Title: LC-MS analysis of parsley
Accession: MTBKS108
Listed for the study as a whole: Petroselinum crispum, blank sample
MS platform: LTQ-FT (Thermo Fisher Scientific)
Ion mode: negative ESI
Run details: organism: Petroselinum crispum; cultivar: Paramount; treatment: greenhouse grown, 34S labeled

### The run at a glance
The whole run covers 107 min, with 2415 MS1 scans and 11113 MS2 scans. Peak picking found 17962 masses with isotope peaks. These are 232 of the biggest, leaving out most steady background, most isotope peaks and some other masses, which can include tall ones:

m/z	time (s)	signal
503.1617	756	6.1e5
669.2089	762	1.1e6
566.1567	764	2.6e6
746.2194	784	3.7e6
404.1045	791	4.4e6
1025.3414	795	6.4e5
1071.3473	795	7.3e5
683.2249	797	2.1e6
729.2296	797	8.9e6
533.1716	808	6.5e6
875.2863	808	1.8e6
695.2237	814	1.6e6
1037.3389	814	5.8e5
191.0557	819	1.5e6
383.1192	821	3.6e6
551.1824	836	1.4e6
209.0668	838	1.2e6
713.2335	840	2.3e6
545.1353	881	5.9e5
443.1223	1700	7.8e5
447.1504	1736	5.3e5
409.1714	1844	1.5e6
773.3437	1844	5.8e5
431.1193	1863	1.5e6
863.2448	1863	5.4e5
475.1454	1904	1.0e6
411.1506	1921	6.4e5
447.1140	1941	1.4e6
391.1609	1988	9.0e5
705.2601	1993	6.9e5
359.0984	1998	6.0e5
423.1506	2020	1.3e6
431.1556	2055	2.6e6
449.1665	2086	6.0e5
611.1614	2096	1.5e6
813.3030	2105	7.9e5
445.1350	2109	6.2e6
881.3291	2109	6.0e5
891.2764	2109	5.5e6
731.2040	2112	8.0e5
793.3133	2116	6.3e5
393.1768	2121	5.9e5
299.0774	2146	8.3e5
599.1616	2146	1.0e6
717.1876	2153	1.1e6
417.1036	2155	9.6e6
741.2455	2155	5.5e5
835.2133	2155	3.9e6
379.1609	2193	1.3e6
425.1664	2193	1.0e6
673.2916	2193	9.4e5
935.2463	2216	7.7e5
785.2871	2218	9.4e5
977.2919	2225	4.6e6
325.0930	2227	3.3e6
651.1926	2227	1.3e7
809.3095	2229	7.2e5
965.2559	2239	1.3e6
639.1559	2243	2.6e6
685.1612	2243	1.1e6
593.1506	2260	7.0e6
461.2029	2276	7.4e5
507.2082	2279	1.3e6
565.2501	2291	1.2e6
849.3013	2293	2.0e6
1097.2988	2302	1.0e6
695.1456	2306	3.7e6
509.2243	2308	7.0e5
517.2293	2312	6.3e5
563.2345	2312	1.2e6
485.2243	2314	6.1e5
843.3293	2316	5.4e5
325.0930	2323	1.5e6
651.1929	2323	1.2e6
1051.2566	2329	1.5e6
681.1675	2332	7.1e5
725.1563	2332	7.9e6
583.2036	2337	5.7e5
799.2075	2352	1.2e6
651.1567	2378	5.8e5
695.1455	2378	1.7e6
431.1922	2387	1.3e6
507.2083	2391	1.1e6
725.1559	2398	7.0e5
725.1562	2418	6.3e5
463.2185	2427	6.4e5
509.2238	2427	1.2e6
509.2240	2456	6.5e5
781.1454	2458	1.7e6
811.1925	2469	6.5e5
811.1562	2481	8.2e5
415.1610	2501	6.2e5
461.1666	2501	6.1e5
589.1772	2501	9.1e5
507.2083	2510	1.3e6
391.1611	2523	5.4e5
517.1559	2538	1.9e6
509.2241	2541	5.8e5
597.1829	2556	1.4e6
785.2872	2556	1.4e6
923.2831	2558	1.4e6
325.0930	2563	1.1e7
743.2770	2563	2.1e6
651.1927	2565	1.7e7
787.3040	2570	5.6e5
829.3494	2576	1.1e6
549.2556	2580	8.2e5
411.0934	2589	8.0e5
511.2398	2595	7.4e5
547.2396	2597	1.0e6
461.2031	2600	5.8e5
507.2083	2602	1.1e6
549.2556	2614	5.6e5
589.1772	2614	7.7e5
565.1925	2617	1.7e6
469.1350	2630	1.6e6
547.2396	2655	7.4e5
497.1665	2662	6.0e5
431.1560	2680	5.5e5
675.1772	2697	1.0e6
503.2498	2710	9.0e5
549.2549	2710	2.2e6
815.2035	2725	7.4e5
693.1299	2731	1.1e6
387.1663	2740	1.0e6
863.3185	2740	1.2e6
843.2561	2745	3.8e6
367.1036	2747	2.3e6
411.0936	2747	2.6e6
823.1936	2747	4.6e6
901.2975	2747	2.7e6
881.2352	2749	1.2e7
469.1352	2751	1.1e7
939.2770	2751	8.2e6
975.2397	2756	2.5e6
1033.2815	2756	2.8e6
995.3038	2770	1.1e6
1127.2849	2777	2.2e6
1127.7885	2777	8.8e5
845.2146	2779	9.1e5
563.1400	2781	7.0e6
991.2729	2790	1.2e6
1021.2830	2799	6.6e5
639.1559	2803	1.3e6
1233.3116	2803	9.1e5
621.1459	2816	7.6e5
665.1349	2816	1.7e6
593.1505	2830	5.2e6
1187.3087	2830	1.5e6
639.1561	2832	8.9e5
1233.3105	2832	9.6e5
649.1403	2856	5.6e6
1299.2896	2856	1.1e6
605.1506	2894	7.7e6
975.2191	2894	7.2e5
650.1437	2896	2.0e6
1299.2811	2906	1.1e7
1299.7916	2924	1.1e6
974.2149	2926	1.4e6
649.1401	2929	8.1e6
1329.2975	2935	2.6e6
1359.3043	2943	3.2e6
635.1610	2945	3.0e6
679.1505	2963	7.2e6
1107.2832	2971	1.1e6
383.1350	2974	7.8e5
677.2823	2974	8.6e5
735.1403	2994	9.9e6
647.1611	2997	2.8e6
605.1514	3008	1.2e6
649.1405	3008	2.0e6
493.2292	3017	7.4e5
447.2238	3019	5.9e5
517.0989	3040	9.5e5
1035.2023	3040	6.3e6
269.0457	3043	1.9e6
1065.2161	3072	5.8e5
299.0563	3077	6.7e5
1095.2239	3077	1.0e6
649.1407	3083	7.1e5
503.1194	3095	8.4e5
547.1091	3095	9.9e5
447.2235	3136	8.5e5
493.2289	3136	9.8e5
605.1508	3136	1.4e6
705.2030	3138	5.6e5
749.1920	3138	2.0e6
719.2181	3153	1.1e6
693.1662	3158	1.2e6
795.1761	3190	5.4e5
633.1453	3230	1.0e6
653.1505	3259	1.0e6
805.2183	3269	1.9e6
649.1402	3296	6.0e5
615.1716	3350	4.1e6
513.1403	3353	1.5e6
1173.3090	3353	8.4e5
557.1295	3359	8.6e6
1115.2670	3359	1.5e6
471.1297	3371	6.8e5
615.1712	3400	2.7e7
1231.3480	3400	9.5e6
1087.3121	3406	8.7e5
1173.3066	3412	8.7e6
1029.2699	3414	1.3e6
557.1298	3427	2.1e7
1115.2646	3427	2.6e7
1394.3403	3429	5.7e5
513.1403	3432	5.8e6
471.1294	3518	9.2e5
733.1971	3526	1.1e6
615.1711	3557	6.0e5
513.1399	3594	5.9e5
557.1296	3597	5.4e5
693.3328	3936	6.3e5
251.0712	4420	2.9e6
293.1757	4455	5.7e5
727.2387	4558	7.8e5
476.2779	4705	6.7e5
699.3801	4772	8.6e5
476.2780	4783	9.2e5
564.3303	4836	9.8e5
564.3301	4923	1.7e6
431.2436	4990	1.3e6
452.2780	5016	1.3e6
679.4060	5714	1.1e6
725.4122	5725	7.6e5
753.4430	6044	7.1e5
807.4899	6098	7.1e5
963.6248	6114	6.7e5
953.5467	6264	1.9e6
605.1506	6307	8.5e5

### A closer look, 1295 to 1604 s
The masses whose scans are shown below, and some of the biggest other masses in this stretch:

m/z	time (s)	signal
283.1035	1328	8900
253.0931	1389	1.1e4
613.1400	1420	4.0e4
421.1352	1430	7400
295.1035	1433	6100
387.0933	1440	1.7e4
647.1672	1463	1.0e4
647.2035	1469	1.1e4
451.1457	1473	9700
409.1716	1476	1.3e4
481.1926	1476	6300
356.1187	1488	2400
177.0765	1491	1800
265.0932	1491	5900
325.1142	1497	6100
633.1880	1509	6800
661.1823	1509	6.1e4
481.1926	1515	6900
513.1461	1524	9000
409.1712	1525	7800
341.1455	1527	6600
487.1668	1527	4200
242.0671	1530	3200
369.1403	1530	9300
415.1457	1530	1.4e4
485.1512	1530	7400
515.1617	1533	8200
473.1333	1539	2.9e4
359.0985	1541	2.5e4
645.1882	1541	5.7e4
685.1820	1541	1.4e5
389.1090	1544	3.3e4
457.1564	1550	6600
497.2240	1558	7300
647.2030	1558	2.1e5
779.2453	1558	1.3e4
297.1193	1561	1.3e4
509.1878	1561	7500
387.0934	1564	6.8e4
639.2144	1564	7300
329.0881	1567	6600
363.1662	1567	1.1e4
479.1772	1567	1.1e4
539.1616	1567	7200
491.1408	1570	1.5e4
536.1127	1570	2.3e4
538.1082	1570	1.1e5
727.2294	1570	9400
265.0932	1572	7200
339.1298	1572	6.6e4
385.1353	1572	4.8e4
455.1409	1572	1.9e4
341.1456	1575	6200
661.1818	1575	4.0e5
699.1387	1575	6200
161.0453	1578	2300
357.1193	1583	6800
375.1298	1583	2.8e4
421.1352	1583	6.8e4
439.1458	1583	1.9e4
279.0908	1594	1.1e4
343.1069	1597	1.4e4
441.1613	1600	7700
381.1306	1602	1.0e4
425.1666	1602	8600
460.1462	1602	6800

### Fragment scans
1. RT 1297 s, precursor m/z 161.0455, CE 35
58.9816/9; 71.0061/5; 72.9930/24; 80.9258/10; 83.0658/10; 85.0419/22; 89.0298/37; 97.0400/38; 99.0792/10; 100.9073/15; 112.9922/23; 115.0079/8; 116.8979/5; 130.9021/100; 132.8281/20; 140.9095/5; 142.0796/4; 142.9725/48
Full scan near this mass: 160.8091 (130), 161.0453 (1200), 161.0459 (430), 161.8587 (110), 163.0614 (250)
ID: Tentative composition C6H9O5-. Much of the strong signal is not assigned to this ion.

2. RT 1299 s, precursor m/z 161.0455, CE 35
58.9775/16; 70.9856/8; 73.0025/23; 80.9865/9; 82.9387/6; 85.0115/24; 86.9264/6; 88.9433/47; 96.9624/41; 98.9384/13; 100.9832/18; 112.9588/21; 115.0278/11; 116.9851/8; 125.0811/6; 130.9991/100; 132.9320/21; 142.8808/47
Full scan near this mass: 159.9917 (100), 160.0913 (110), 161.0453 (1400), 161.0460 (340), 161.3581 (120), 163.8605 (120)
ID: Tentative composition C6H9O5-. Much of the strong signal is not assigned to this ion.

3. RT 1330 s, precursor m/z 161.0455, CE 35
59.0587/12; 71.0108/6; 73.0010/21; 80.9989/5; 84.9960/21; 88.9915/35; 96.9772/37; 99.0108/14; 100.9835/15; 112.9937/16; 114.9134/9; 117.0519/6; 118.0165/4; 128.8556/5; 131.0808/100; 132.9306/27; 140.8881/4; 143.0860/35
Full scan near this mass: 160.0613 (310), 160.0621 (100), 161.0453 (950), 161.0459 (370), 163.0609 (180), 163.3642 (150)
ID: Tentative composition C6H9O5-. Much of the strong signal is not assigned to this ion.

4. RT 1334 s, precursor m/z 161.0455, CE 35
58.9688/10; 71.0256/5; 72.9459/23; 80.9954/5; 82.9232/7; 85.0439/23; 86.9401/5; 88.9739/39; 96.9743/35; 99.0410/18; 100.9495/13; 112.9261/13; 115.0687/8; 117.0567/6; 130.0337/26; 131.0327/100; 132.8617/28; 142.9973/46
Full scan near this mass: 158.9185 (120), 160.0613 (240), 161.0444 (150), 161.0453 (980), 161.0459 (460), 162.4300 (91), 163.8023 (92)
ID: Ion C6H9O5-, likely [M-H]- of C6H10O5; structure open. Much of the strong signal is not assigned to this ion.

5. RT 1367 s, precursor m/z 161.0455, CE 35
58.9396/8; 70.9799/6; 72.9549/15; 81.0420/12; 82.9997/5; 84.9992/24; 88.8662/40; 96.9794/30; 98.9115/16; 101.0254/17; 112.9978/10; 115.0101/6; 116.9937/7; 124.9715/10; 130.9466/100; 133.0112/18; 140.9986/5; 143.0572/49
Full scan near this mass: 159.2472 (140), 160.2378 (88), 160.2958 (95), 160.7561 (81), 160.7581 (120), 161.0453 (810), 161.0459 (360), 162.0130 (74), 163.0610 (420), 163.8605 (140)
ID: Tentative composition C6H9O5-. Much of the strong signal is not assigned to this ion.

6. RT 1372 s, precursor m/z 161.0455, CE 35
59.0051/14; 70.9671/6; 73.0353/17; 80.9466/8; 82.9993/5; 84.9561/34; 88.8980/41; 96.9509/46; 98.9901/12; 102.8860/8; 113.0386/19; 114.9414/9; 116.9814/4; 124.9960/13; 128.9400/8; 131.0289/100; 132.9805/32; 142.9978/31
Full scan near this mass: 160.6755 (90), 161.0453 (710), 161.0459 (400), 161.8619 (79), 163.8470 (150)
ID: Tentative composition C6H9O5-. This scan alone may not settle the call. Much of the strong signal is not assigned to this ion.

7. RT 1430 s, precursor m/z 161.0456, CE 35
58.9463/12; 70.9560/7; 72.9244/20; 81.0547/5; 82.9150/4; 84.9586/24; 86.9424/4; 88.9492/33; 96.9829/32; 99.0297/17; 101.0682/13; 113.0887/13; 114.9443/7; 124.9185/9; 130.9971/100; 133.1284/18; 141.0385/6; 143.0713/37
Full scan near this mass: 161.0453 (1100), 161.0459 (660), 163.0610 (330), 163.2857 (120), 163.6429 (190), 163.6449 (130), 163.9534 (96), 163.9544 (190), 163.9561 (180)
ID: Tentative composition C6H9O5-. This scan alone may not settle the call. Much of the strong signal is not assigned to this ion.

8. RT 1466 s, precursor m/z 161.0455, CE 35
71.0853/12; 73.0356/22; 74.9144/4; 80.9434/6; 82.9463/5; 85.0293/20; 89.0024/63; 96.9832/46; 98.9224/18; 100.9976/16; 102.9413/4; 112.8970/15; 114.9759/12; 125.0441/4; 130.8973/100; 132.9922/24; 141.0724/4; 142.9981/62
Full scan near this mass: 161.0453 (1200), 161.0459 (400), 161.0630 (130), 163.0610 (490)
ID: Tentative composition C6H9O5-. Much of the strong signal is not assigned to this ion.

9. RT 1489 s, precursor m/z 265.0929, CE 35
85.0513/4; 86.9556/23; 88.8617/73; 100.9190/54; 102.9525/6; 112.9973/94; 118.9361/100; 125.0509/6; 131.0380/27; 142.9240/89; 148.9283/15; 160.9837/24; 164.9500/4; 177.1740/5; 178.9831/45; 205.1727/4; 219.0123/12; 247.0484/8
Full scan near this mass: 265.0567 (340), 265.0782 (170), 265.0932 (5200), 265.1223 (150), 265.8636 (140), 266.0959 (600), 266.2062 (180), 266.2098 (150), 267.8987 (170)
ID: Tentative composition C10H17O8-. Much of the strong signal is not assigned to this ion.

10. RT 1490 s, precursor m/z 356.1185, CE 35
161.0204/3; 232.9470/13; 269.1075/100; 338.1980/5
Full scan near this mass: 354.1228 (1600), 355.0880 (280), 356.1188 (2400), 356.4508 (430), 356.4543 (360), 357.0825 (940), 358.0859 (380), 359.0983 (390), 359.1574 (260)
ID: No formula scored well. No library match.

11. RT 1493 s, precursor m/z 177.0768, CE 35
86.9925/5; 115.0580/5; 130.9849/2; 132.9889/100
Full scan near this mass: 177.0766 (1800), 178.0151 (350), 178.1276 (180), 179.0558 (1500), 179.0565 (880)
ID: Tentative composition C7H13O5-. Much of the strong signal is not assigned to this ion.

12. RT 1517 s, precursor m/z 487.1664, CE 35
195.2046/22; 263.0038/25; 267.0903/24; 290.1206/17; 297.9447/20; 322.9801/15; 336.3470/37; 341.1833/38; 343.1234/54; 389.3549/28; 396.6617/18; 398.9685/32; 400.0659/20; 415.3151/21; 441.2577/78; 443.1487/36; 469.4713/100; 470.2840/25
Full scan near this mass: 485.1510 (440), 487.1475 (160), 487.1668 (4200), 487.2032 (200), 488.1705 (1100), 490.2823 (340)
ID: Tentative composition C18H31O15-. Much of the strong signal is not assigned to this ion.

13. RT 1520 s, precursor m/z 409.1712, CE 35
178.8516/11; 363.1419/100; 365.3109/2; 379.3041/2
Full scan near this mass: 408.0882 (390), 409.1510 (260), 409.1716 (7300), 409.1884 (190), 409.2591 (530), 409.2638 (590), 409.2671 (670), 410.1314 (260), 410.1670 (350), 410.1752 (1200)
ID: Composition C17H29O11-; not identified further. This scan alone may not settle the call. Much of the strong signal is not assigned to this ion.

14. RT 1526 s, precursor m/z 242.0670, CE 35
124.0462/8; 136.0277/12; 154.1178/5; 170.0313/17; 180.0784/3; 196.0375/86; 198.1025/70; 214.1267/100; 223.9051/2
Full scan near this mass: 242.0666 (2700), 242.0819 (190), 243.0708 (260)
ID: Tentative composition C10H12NO6-. Much of the strong signal is not assigned to this ion.

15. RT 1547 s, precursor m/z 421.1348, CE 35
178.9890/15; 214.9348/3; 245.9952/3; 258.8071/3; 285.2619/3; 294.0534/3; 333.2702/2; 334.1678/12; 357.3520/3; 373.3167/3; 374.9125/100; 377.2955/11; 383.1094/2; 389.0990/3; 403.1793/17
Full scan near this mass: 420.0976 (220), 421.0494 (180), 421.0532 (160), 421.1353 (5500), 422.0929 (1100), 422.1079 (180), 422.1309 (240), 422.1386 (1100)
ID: Tentative composition C17H25O12-. This scan alone may not settle the call. Much of the strong signal is not assigned to this ion.

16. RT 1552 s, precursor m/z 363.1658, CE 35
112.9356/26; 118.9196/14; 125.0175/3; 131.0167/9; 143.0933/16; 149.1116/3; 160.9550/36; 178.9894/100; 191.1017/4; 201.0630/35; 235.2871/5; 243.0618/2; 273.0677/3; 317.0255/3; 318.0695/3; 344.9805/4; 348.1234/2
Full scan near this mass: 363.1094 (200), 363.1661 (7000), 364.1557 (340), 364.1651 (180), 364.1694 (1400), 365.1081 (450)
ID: Tentative composition C16H27O9-. This ion alone may not settle the call. Much of the strong signal is not assigned to this ion.

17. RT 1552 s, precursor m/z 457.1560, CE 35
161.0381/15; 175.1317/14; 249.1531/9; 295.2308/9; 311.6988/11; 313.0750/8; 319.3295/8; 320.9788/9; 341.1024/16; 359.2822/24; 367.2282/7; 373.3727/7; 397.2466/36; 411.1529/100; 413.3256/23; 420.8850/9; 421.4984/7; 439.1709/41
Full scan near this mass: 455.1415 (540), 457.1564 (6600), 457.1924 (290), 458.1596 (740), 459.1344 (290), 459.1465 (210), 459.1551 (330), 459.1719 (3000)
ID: Tentative composition C17H29O14-. Much of the strong signal is not assigned to this ion.

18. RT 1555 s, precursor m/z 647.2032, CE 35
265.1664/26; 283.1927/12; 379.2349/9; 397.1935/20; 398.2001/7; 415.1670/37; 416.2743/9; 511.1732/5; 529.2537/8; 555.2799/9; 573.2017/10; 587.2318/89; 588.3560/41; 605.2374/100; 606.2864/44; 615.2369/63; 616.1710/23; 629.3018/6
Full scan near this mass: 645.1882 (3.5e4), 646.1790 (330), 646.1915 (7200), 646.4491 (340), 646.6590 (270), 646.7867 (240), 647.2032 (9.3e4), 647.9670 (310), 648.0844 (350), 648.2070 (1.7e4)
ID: Tentative composition C24H39O20-. This scan alone may not settle the call. Much of the strong signal is not assigned to this ion.

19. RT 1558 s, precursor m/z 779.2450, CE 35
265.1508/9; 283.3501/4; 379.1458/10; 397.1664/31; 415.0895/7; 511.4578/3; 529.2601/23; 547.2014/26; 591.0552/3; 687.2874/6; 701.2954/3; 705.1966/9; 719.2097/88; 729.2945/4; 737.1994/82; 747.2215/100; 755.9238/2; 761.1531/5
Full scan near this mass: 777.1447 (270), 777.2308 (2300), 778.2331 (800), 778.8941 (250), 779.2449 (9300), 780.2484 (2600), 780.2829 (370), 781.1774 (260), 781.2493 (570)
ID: Precursor loses CH4O to 747.2215, C3H6 to 737.1994. No formula scored well. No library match.

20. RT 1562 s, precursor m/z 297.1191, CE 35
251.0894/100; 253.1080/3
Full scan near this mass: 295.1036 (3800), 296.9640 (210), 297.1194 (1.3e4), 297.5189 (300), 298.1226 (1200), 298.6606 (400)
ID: Tentative composition C11H21O9-. This scan alone may not settle the call. Much of the strong signal is not assigned to this ion.

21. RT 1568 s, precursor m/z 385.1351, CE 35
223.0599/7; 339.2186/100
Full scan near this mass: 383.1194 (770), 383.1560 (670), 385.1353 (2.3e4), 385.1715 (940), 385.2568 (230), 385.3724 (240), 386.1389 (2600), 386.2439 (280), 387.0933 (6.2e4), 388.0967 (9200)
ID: Tentative composition C14H25O12-. This scan alone may not settle the call. Much of the strong signal is not assigned to this ion.

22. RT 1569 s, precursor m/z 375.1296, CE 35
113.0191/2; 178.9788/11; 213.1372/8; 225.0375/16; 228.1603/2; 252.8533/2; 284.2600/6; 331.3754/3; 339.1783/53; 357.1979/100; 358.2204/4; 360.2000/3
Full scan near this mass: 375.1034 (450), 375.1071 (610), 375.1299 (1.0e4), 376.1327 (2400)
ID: Composition C16H23O10-; not identified further. This ion alone may not settle the call. Much of the strong signal is not assigned to this ion.

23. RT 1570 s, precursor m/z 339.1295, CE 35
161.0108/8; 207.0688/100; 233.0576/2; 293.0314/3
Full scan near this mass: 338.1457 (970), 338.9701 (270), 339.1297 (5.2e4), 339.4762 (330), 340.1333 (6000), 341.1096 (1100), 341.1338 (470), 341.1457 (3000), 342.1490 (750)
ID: Tentative composition C13H23O10-. This ion alone may not settle the call. Much of the strong signal is not assigned to this ion.

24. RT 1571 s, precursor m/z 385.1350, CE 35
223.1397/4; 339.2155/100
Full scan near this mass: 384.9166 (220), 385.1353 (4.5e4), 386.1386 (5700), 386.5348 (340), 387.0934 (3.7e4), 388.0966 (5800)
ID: Tentative composition C14H25O12-. This scan alone may not settle the call. Much of the strong signal is not assigned to this ion.

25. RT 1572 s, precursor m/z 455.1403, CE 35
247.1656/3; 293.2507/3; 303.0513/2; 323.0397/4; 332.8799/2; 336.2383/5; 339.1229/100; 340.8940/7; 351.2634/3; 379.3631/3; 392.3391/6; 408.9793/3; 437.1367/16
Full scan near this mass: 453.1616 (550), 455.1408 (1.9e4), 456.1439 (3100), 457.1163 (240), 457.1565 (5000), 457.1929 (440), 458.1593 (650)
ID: Ranked ion formulas (unconfirmed): C20H28N2O6PS-, score 0.15. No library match.

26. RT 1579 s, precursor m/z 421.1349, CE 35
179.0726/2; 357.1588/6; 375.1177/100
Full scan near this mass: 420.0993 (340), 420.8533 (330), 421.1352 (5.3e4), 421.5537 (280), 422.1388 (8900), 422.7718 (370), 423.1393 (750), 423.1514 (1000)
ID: Composition C17H25O12-; not identified further. This scan alone may not settle the call. Much of the strong signal is not assigned to this ion.

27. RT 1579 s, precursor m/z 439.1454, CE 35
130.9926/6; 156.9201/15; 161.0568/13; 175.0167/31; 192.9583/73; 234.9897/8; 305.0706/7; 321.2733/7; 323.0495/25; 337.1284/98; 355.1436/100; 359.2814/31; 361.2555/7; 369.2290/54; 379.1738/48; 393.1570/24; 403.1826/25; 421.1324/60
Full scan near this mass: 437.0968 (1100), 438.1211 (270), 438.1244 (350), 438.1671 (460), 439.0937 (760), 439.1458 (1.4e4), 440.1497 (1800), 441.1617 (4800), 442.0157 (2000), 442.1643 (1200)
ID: Tentative composition C17H27O13-. This scan alone may not settle the call. Much of the strong signal is not assigned to this ion.

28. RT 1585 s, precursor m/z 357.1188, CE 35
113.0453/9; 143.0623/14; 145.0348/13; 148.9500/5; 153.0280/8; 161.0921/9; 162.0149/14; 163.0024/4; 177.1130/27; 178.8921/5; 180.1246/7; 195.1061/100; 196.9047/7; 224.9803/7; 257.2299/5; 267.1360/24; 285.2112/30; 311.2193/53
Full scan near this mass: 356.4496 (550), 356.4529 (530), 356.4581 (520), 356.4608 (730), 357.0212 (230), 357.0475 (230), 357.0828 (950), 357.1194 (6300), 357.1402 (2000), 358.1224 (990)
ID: Tentative composition C16H21O9-. Much of the strong signal is not assigned to this ion.

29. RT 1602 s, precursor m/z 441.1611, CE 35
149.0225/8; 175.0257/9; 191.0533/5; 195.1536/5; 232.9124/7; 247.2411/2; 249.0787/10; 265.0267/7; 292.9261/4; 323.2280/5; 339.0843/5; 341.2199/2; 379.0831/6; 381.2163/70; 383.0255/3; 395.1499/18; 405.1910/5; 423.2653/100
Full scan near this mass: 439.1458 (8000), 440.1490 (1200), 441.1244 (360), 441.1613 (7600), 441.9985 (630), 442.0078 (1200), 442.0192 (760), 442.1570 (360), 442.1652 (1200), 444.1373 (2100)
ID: Tentative composition C17H29O13-. Much of the strong signal is not assigned to this ion.

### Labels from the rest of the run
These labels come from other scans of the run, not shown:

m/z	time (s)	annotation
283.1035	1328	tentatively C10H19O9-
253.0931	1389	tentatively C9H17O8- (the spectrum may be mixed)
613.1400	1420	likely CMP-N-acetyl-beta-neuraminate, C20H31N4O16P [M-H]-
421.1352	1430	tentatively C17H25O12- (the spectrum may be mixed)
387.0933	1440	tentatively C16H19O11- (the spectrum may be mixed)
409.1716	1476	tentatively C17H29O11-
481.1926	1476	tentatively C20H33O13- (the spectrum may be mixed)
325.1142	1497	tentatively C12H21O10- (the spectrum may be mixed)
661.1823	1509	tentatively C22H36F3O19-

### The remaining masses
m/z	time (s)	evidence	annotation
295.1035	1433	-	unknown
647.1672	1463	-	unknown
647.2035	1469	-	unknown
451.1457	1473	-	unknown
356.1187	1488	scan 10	unknown
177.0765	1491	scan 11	tentatively C7H13O5- (the spectrum may be mixed)
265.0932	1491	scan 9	tentatively C10H17O8- (the spectrum may be mixed)
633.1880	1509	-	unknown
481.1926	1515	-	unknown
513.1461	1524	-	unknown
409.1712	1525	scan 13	probably C17H29O11- (the spectrum may be mixed)
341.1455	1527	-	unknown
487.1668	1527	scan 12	tentatively C18H31O15- (the spectrum may be mixed)
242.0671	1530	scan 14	tentatively C10H12NO6- (the spectrum may be mixed)
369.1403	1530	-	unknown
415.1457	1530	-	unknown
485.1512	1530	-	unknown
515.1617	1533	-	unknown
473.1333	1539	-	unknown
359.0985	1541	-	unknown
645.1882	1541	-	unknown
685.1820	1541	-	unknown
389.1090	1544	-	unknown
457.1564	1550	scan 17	tentatively C17H29O14- (the spectrum may be mixed)
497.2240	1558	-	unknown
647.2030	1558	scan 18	tentatively C24H39O20- (the spectrum may be mixed)
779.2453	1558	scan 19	unknown
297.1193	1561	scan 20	tentatively C11H21O9- (the spectrum may be mixed)
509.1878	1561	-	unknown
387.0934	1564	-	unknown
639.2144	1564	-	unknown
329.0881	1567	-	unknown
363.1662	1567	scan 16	tentatively C16H27O9- (the spectrum may be mixed)
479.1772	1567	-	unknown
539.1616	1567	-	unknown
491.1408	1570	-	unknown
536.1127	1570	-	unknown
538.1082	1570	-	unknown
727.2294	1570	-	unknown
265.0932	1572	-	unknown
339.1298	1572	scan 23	tentatively C13H23O10- (the spectrum may be mixed)
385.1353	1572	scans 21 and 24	tentatively C14H25O12- (the spectrum may be mixed)
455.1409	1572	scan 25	unknown
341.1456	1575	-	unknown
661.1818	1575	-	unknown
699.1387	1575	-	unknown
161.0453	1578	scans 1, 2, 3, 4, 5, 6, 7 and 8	probably C6H10O5 [M-H]- (the spectrum may be mixed)
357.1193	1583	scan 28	tentatively C16H21O9- (the spectrum may be mixed)
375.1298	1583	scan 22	probably C16H23O10- (the spectrum may be mixed)
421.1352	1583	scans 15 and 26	tentatively C17H25O12- (the spectrum may be mixed)
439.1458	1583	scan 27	tentatively C17H27O13- (the spectrum may be mixed)
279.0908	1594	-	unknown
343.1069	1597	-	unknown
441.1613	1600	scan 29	tentatively C17H29O13- (the spectrum may be mixed)
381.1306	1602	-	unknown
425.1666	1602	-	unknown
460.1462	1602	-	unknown